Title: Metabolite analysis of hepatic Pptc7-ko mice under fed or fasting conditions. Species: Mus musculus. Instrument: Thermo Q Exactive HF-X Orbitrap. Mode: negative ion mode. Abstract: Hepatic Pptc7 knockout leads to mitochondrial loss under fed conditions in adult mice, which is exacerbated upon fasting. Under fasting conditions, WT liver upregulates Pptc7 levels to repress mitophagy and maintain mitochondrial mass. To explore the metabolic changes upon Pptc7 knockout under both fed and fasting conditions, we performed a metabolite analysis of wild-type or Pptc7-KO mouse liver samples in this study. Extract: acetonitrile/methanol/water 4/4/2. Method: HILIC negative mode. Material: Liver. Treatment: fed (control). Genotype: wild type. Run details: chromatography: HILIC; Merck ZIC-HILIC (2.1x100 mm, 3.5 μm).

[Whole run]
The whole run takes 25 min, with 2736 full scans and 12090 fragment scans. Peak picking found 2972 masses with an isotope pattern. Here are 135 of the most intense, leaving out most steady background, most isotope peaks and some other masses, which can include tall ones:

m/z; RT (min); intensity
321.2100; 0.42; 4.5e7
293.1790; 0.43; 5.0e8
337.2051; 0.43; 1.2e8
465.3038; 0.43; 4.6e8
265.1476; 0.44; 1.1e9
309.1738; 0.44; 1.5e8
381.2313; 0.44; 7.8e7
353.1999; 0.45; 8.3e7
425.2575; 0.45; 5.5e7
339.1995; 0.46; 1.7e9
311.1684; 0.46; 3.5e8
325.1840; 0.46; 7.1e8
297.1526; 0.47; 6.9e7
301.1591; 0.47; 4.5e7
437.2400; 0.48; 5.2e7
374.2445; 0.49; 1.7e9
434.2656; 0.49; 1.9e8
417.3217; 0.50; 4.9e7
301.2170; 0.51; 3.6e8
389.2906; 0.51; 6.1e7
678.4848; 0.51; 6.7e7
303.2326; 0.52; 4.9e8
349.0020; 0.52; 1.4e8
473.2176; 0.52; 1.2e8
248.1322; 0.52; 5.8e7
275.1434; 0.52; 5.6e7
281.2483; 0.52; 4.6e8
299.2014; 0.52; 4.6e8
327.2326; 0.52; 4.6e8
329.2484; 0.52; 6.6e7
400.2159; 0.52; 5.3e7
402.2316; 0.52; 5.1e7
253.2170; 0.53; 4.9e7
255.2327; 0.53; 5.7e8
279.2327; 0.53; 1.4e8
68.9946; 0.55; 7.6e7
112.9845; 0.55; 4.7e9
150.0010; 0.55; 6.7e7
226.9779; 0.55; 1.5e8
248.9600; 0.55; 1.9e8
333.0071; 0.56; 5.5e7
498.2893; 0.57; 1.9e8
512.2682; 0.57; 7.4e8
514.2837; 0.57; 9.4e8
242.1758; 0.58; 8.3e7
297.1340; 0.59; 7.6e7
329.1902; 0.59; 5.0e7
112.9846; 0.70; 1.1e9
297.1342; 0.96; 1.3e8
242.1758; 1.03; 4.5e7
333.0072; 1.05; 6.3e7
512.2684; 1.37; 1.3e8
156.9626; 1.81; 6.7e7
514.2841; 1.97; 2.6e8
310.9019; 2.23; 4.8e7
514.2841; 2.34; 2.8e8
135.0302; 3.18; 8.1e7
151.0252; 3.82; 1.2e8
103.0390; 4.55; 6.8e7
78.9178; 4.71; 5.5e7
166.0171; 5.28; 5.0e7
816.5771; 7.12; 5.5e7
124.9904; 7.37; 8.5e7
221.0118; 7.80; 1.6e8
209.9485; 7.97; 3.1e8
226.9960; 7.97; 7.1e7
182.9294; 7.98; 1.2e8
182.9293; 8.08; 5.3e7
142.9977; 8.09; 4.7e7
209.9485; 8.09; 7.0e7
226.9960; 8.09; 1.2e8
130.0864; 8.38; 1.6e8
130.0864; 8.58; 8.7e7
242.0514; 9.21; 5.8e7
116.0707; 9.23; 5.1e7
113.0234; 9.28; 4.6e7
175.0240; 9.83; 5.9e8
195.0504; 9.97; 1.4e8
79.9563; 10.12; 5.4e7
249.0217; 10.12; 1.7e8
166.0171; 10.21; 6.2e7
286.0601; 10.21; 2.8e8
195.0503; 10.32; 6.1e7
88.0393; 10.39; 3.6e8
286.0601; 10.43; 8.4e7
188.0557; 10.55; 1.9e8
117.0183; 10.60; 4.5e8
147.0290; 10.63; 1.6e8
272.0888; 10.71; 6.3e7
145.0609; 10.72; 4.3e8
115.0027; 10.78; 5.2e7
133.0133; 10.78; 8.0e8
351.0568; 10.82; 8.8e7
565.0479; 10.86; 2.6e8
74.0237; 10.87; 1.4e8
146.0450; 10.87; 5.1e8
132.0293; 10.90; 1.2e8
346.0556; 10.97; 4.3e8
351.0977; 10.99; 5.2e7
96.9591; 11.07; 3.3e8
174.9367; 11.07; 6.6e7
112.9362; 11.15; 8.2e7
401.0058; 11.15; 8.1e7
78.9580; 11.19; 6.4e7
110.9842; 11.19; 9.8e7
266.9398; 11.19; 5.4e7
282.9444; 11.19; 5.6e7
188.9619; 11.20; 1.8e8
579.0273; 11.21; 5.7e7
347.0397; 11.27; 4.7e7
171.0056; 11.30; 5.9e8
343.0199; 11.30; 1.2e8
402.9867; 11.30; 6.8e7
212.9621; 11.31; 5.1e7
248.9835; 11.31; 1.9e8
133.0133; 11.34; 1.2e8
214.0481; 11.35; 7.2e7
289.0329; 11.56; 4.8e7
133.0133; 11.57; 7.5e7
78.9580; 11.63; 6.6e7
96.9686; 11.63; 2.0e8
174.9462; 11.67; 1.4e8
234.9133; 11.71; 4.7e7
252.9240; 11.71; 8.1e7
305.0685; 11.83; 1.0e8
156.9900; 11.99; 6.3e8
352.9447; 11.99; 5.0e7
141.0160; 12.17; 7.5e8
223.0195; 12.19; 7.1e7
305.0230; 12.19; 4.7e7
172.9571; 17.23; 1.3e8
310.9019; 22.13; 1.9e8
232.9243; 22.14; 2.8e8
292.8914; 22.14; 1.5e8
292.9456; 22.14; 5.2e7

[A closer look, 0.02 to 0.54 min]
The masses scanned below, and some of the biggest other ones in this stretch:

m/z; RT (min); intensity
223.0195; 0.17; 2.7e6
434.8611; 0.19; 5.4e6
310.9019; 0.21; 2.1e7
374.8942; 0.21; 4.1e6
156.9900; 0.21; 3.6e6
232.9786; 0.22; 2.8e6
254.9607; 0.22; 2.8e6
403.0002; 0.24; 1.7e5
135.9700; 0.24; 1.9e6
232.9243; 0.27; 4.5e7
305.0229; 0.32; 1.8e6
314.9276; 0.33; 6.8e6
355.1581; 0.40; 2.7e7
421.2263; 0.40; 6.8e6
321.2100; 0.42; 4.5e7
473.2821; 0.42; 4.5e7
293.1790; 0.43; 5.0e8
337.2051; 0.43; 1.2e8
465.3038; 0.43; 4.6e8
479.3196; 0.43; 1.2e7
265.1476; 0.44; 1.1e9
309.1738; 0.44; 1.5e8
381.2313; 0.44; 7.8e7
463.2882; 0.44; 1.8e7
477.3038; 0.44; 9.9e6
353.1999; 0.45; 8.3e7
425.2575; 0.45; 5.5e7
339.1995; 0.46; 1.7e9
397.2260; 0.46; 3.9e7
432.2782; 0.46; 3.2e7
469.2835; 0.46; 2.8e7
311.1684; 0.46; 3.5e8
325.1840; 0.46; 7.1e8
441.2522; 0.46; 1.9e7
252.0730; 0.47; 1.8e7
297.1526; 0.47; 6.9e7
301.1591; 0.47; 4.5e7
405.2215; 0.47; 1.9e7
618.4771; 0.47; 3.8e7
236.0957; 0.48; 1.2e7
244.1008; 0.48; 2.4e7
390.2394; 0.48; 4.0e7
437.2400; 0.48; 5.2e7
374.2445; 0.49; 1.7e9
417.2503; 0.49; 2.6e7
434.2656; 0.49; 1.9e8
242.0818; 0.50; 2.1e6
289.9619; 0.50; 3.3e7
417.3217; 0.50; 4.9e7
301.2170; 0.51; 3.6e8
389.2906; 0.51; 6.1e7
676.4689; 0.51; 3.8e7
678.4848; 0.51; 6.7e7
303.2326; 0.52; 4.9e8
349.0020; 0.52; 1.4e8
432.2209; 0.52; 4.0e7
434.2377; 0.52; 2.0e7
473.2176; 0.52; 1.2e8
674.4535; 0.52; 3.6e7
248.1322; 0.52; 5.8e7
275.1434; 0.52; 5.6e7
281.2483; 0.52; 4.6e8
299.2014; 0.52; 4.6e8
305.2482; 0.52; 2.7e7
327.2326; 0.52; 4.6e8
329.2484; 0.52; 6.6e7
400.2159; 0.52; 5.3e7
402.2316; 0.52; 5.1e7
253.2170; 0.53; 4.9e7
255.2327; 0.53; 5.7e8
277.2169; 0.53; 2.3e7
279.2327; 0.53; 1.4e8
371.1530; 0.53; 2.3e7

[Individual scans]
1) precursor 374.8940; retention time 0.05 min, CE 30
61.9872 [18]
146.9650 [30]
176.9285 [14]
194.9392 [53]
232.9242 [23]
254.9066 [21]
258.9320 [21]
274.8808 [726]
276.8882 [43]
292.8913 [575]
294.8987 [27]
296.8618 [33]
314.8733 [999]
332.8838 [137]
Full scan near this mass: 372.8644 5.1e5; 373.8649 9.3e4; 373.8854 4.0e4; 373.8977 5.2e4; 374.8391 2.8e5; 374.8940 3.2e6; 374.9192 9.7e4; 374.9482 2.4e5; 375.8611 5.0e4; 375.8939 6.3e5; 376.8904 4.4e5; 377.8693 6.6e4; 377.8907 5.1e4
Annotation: Likely inorganic or metal-containing ion.

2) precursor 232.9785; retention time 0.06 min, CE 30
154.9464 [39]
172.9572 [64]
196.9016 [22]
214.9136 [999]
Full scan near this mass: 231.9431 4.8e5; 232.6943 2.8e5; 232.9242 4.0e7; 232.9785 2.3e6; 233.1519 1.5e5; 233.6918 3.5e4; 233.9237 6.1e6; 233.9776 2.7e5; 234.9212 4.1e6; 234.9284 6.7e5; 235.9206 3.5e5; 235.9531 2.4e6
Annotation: Likely inorganic or metal-containing ion. The spectrum may be mixed.

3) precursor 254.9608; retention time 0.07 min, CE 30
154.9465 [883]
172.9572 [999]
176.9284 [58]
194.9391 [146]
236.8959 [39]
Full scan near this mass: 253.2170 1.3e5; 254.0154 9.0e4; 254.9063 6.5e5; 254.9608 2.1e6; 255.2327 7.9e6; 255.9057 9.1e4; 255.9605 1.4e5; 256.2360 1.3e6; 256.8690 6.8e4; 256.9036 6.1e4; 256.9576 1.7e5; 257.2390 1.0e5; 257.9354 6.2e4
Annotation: Likely inorganic or metal-containing ion. The spectrum may be mixed.

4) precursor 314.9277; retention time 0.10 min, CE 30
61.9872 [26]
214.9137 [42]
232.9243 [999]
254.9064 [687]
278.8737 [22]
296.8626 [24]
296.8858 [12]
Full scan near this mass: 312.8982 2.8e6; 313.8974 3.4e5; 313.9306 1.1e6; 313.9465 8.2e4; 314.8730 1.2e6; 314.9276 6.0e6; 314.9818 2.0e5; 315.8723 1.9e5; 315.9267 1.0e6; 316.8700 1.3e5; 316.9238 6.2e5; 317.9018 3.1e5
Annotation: Likely inorganic or metal-containing ion.

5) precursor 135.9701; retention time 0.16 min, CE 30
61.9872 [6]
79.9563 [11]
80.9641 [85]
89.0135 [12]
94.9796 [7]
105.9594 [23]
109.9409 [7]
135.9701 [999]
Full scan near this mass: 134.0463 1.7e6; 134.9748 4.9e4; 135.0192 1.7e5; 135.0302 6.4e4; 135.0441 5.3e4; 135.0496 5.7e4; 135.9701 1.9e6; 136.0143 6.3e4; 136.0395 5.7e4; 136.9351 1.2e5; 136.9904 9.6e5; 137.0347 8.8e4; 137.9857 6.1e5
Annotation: Ion C2H2NO4S-, likely [M-H]- of C2H3NO4S; structure open.
Candidates for C2H3NO4S [M-H]-, with the chance of each:
isocyanatomethanesulfonic acid, O=C=NCS(=O)(=O)O 0.19
O=C1COS(=O)(=O)N1 (in silico) 0.05
something else 0.76
Annotated peaks:
m/z 80.9641 HO3S- loss of C2HNO
m/z 105.9594 CNO3S- loss of CH2O
m/z 135.9701 C2H2NO4S- (precursor)

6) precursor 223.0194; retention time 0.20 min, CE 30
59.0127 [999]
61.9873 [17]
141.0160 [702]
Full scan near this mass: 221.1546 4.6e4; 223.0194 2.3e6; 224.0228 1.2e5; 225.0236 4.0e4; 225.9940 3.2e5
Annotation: Probably not a sample metabolite as such: salt cluster ion, C6H9O6Na2-.

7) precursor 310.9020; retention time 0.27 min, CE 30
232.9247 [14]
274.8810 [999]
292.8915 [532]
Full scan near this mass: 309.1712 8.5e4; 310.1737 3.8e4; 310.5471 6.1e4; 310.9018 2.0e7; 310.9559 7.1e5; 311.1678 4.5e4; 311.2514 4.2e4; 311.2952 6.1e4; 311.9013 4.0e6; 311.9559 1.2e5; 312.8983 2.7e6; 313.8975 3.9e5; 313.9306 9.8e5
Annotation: Best ion formula, uncertain: C5H5Cl2O9S-. This ion alone may not settle the call.
Annotated peaks:
m/z 274.8810 C5HCl2O7S- loss of 2 H2O
m/z 292.8915 C5H3Cl2O8S- loss of H2O

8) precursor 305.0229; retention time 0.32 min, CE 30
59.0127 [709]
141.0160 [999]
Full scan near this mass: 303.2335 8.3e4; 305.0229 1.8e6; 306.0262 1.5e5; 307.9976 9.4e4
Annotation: Probably not a sample metabolite as such: salt cluster ion, C8H12O8Na3-.

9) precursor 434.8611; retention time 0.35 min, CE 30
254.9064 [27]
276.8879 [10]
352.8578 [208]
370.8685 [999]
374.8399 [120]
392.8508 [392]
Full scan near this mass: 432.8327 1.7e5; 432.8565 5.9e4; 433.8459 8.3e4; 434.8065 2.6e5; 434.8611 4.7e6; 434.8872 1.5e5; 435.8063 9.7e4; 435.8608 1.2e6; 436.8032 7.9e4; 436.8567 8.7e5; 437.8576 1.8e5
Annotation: Likely inorganic or metal-containing ion.

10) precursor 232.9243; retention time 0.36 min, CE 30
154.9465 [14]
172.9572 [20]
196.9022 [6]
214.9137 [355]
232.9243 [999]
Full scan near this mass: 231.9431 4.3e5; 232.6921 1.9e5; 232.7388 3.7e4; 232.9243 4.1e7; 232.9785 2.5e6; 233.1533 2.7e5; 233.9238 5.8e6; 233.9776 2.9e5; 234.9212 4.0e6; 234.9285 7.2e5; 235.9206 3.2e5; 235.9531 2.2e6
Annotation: Likely inorganic or metal-containing ion.

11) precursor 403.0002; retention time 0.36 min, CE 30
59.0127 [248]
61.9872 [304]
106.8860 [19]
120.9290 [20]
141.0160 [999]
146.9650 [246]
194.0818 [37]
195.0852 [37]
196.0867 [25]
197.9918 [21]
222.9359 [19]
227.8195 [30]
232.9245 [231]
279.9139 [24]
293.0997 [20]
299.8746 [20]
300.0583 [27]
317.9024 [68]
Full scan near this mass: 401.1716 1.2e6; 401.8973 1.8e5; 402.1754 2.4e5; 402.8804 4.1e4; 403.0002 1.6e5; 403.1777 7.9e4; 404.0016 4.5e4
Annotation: Probably not a sample metabolite as such: salt cluster ion, C8H15O12PNa3-.

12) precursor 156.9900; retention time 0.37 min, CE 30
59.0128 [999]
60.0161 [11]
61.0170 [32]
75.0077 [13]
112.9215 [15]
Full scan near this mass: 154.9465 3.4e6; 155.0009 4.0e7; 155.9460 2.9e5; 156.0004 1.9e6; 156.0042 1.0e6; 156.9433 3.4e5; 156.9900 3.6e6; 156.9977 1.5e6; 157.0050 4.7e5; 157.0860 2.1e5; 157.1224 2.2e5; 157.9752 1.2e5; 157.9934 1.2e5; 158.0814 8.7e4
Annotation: Mass differences fit H3PO4 to 59.0128.

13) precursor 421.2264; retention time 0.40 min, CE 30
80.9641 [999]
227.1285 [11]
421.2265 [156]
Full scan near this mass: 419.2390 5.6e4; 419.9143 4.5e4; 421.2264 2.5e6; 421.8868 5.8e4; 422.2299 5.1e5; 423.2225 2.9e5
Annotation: [M-H]- of C20H38O7S; best candidate, uncertain: Docusate, CCCCC(CC)COC(=O)CC(C(=O)OCC(CC)CCCC)S(=O)(=O)O. Likely class: Fatty Acyls.
Candidates for C20H38O7S [M-H]-, with the chance of each:
Docusate, CCCCC(CC)COC(=O)CC(C(=O)OCC(CC)CCCC)S(=O)(=O)O 0.52
CC(COC(=O)CC(C(=O)OCC(C)CC(C)(C)C)S(=O)(=O)O)CC(C)(C)C 0.09
1,4-dioctoxy-1,4-dioxobutane-2-sulfonic acid, CCCCCCCCOC(=O)CC(C(=O)OCCCCCCCC)S(=O)(=O)O 0.08
1,4-di(octan-4-yloxy)-1,4-dioxobutane-2-sulfonic acid, CCCCC(CCC)OC(=O)CC(C(=O)OC(CCC)CCCC)S(=O)(=O)O 0.05
1,4-di(octan-2-yloxy)-1,4-dioxobutane-2-sulfonic acid, CCCCCCC(C)OC(=O)CC(C(=O)OC(C)CCCCCC)S(=O)(=O)O 0.04
something else 0.22
Annotated peaks:
m/z 80.9641 HO3S-
m/z 421.2265 C20H37O7S- (precursor)

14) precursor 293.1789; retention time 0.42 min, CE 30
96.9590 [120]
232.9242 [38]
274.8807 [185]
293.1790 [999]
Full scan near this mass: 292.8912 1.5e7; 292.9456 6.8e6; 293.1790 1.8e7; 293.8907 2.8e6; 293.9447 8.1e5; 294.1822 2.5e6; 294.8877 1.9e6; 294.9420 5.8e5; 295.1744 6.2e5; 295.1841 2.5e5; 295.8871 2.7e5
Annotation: Best ion formula, uncertain: C14H29O4S-. The spectrum may be mixed.

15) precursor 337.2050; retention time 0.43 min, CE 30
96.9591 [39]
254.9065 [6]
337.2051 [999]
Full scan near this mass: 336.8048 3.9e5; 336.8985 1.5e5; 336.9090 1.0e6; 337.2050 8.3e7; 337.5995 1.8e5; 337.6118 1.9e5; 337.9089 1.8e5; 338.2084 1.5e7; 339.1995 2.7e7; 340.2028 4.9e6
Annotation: Best ion formula, uncertain: C16H33O5S-. This ion alone may not settle the call.
Annotated peaks:
m/z 96.9591 HO4S-
m/z 337.2051 C16H33O5S- (precursor)

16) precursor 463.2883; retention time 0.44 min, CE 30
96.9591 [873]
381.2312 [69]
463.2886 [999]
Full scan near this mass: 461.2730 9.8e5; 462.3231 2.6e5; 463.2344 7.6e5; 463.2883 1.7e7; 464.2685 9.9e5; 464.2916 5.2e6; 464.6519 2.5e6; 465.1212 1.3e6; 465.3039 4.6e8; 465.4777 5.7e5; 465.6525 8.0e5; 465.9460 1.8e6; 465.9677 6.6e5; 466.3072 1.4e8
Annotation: Best ion formula, uncertain: C27H43O4S-. Likely class: Steroids and steroid derivatives.
Candidates for C27H44O4S [M-H]-, with the chance of each:
cholesta-5,7-dien-3beta-ol 3-sulfate, CC(C)CCCC(C)C1CCC2C3=CC=C4CC(OS(=O)(=O)O)CCC4(C)C3CCC21C 0.26
Vitamin D3 sulfoconjugate, C=C1CCC(OS(=O)(=O)O)CC1=CC=C1CCCC2(C)C1CCC2C(C)CCCC(C)C 0.06
something else 0.68
Annotated peaks:
m/z 96.9591 HO4S-
m/z 463.2886 C27H43O4S- (precursor)

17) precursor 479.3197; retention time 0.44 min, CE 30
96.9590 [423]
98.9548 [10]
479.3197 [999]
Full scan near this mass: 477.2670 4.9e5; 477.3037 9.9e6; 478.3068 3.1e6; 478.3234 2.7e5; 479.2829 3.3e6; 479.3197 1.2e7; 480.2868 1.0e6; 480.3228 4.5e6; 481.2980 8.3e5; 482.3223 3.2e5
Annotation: Best ion formula, uncertain: C28H47O4S-. Likely class: Steroids and steroid derivatives.
Candidates for C28H48O4S [M-H]-, with the chance of each:
CC(C)C(C)CCC(C)C1CCC2C3CC=C4CC(OS(=O)(=O)O)CCC4(C)C3CCC12C 0.11
something else 0.89
Annotated peaks:
m/z 96.9590 HO4S-
m/z 479.3197 C28H47O4S- (precursor)

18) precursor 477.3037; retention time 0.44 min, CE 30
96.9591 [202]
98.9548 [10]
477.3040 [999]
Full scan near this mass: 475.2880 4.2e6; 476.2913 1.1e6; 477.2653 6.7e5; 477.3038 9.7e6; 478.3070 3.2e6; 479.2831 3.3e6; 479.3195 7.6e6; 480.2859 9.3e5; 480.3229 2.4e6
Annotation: Ion C28H45O4S-, likely [M-H]- of C28H46O4S; structure open. Likely class: Steroids and steroid derivatives.
Candidates for C28H46O4S [M-H]-, with the chance of each:
C=C(CCC(C)C1CCC2C3=CCC4CC(OS(=O)(=O)O)CCC4(C)C3CCC21C)C(C)C (in silico) 0.10
C=CC(C)CCCC(C)C1CCC2C3CC=C4CC(OS(=O)(=O)O)CCC4(C)C3CCC12C 0.04
something else 0.86
Annotated peaks:
m/z 96.9591 HO4S-
m/z 477.3040 C28H45O4S- (precursor)

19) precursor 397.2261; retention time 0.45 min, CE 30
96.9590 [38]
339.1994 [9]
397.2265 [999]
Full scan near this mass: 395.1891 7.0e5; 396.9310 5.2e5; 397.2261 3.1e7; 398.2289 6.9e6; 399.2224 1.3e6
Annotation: Best ion formula, uncertain: C18H37O7S-. A better scan would help confirm this.
Candidates for C18H38O7S [M-H]-, with the chance of each:
2-[2-(2-dodecoxyethoxy)ethoxy]ethyl hydrogen sulfate, CCCCCCCCCCCCOCCOCCOCCOS(=O)(=O)O 0.19
9,10,18-trihydroxyoctadecan-8-yl hydrogen sulfate, CCCCCCCC(OS(=O)(=O)O)C(O)C(O)CCCCCCCCO 0.04
1,10,11-trihydroxyoctadecan-9-yl hydrogen sulfate, CCCCCCCC(O)C(O)C(CCCCCCCCO)OS(=O)(=O)O 0.03
something else 0.74
Annotated peaks:
m/z 96.9590 HO4S-
m/z 397.2265 C18H37O7S- (precursor)

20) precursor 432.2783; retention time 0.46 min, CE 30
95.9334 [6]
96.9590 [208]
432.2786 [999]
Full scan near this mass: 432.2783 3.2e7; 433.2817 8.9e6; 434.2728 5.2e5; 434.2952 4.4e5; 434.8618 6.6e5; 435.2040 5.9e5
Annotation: Best ion formula, uncertain: C22H42NO5S-. A better scan would help confirm this.
Annotated peaks:
m/z 96.9590 HO4S-
m/z 432.2786 C22H42NO5S- (precursor)

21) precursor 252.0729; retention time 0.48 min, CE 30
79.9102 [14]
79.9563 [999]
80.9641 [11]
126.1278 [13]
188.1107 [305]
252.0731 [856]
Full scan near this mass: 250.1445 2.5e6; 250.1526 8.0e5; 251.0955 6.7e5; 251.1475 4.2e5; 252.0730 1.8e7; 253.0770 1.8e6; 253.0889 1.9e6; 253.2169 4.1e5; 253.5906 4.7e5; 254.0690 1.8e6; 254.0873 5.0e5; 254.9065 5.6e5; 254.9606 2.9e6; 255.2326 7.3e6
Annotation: Ion C9H18NO3S2-, likely [M-H]- of C9H19NO3S2; structure open.
Annotated peaks:
m/z 188.1107 C9H18NOS- loss of O2S
m/z 252.0731 C9H18NO3S2- (precursor)

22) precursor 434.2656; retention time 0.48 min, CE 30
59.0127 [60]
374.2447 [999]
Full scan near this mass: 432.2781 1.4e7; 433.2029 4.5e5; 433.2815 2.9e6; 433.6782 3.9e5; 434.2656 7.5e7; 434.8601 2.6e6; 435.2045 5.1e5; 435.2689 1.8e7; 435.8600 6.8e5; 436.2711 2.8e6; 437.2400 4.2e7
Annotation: Ion C23H36N3O5-, likely [M+CH3COO]- of C21H33N3O3; structure open.

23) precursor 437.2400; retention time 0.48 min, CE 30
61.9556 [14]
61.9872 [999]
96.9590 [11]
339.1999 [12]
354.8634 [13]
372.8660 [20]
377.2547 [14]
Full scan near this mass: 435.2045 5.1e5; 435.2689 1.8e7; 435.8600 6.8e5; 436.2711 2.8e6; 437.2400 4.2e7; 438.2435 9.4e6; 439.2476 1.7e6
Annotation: Appears at about the same time as scan 22, and the two masses fit one molecule, C21H33N3O3, as [M+CH3COO]- there and [M+NO3]- here. From this scan alone: Ranked ion formulas (unconfirmed): C21H33N4O6- 0.21.

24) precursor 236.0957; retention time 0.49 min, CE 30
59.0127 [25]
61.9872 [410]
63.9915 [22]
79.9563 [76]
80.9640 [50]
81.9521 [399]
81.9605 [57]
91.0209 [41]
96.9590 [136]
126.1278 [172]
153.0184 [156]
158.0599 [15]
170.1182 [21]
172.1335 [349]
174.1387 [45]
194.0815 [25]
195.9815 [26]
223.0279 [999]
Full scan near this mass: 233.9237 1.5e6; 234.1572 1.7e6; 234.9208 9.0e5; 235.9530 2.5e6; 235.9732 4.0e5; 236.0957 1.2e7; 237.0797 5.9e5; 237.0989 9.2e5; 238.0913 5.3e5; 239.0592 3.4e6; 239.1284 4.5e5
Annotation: No confident match or formula.

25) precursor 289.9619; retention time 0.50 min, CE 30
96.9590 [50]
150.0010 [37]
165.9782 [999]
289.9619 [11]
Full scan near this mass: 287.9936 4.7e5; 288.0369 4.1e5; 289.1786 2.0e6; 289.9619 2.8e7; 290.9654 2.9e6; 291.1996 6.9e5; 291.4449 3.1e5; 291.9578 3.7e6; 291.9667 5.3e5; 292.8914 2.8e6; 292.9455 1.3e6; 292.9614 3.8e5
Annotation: Ion C9H8NO4S3-, likely [M-H]- of C9H9NO4S3; structure open. Likely class: Benzothiazoles.
Candidates for C9H9NO4S3 [M-H]-, with the chance of each:
O=S(=O)(O)OCCSc1nc2ccccc2s1 (in silico) 0.21
something else 0.79
Annotated peaks:
m/z 96.9590 HO4S-
m/z 165.9782 C7H4NS2-
m/z 289.9619 C9H8NO4S3- (precursor)

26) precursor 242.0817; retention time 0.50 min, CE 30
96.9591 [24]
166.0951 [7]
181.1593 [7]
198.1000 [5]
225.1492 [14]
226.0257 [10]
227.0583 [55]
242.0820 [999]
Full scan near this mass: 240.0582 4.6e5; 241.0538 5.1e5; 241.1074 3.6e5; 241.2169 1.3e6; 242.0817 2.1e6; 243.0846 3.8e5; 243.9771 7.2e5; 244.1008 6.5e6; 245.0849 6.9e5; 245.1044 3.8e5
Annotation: Ion C14H12NO3-, likely [M-H]- of C14H13NO3; structure open.

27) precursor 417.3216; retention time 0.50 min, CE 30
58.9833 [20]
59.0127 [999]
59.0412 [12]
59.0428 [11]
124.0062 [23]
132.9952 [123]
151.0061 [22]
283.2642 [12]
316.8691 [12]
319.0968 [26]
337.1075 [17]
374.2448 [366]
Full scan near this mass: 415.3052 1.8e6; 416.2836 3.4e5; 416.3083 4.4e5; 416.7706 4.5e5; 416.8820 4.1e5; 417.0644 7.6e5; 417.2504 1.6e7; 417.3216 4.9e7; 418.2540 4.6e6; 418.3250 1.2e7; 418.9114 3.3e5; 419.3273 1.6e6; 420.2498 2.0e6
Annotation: Best ion formula, uncertain: C23H45O6-.
Annotated peaks:
m/z 59.0127 C2H3O2-

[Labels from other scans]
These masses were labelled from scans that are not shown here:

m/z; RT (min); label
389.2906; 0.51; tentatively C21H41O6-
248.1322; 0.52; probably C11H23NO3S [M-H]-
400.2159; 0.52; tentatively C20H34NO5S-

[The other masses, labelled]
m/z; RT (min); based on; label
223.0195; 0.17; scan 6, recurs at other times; probably a salt cluster ion (perhaps background, or a peak's tail)
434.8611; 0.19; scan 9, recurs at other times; probably an inorganic or metal-containing ion (perhaps background, or a peak's tail)
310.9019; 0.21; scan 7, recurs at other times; tentatively C5H5Cl2O9S- (perhaps background, or a peak's tail)
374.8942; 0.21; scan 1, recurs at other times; probably an inorganic or metal-containing ion (perhaps background, or a peak's tail)
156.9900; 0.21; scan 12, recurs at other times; unlabelled (perhaps background, or a peak's tail)
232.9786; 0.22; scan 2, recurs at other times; probably an inorganic or metal-containing ion (perhaps background, or a peak's tail)
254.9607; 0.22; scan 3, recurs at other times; probably an inorganic or metal-containing ion (perhaps background, or a peak's tail)
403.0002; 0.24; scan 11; probably a salt cluster ion
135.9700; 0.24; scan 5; probably C2H3NO4S [M-H]-
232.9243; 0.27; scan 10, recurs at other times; probably an inorganic or metal-containing ion (perhaps background, or a peak's tail)
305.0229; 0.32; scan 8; probably a salt cluster ion
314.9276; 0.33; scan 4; probably an inorganic or metal-containing ion
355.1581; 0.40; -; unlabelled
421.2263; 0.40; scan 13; tentatively Docusate, C20H38O7S [M-H]-, usually a lab contaminant
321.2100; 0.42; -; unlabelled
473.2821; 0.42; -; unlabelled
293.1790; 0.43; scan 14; tentatively C14H29O4S- (the spectrum may be mixed)
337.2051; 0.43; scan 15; tentatively C16H33O5S-
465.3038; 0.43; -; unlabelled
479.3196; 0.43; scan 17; tentatively C28H47O4S-
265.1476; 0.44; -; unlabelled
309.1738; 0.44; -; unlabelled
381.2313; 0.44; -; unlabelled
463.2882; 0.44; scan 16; tentatively C27H43O4S-
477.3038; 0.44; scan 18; probably C28H46O4S [M-H]-
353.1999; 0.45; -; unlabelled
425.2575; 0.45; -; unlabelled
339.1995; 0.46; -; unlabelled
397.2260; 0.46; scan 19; tentatively C18H37O7S-
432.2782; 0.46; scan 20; tentatively C22H42NO5S-
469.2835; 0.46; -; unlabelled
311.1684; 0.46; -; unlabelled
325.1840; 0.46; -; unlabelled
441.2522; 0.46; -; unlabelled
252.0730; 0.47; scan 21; probably C9H19NO3S2 [M-H]-
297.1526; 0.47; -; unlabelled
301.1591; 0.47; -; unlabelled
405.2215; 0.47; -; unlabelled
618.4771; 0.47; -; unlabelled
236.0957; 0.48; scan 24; unlabelled
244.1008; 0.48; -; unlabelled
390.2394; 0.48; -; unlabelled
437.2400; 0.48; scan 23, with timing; probably [M+NO3]- of the molecule that gives 434.2656 (C21H33N3O3)
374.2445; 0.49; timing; probably [M-H]- of the molecule that gives 434.2656 (C21H33N3O3)
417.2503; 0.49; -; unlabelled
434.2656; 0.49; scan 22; probably C21H33N3O3 [M+CH3COO]-
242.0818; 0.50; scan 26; probably C14H13NO3 [M-H]-
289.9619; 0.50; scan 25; probably C9H9NO4S3 [M-H]-
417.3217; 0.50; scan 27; tentatively C23H45O6-
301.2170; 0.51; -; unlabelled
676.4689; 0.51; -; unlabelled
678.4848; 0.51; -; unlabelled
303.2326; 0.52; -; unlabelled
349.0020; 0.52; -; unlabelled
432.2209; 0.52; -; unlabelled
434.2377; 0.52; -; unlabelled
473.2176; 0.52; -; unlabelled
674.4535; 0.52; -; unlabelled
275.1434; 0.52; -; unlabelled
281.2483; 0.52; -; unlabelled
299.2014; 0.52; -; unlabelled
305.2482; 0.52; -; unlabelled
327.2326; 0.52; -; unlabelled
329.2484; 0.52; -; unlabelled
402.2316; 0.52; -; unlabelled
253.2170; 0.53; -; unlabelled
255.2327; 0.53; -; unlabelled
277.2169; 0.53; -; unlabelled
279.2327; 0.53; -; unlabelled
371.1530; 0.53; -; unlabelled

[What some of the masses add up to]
- At 0.49 min, 3 masses probably come from one molecule, C21H33N3O3: 434.2656 [M+CH3COO]-, 374.2445 [M-H]- and 437.2400 [M+NO3]-.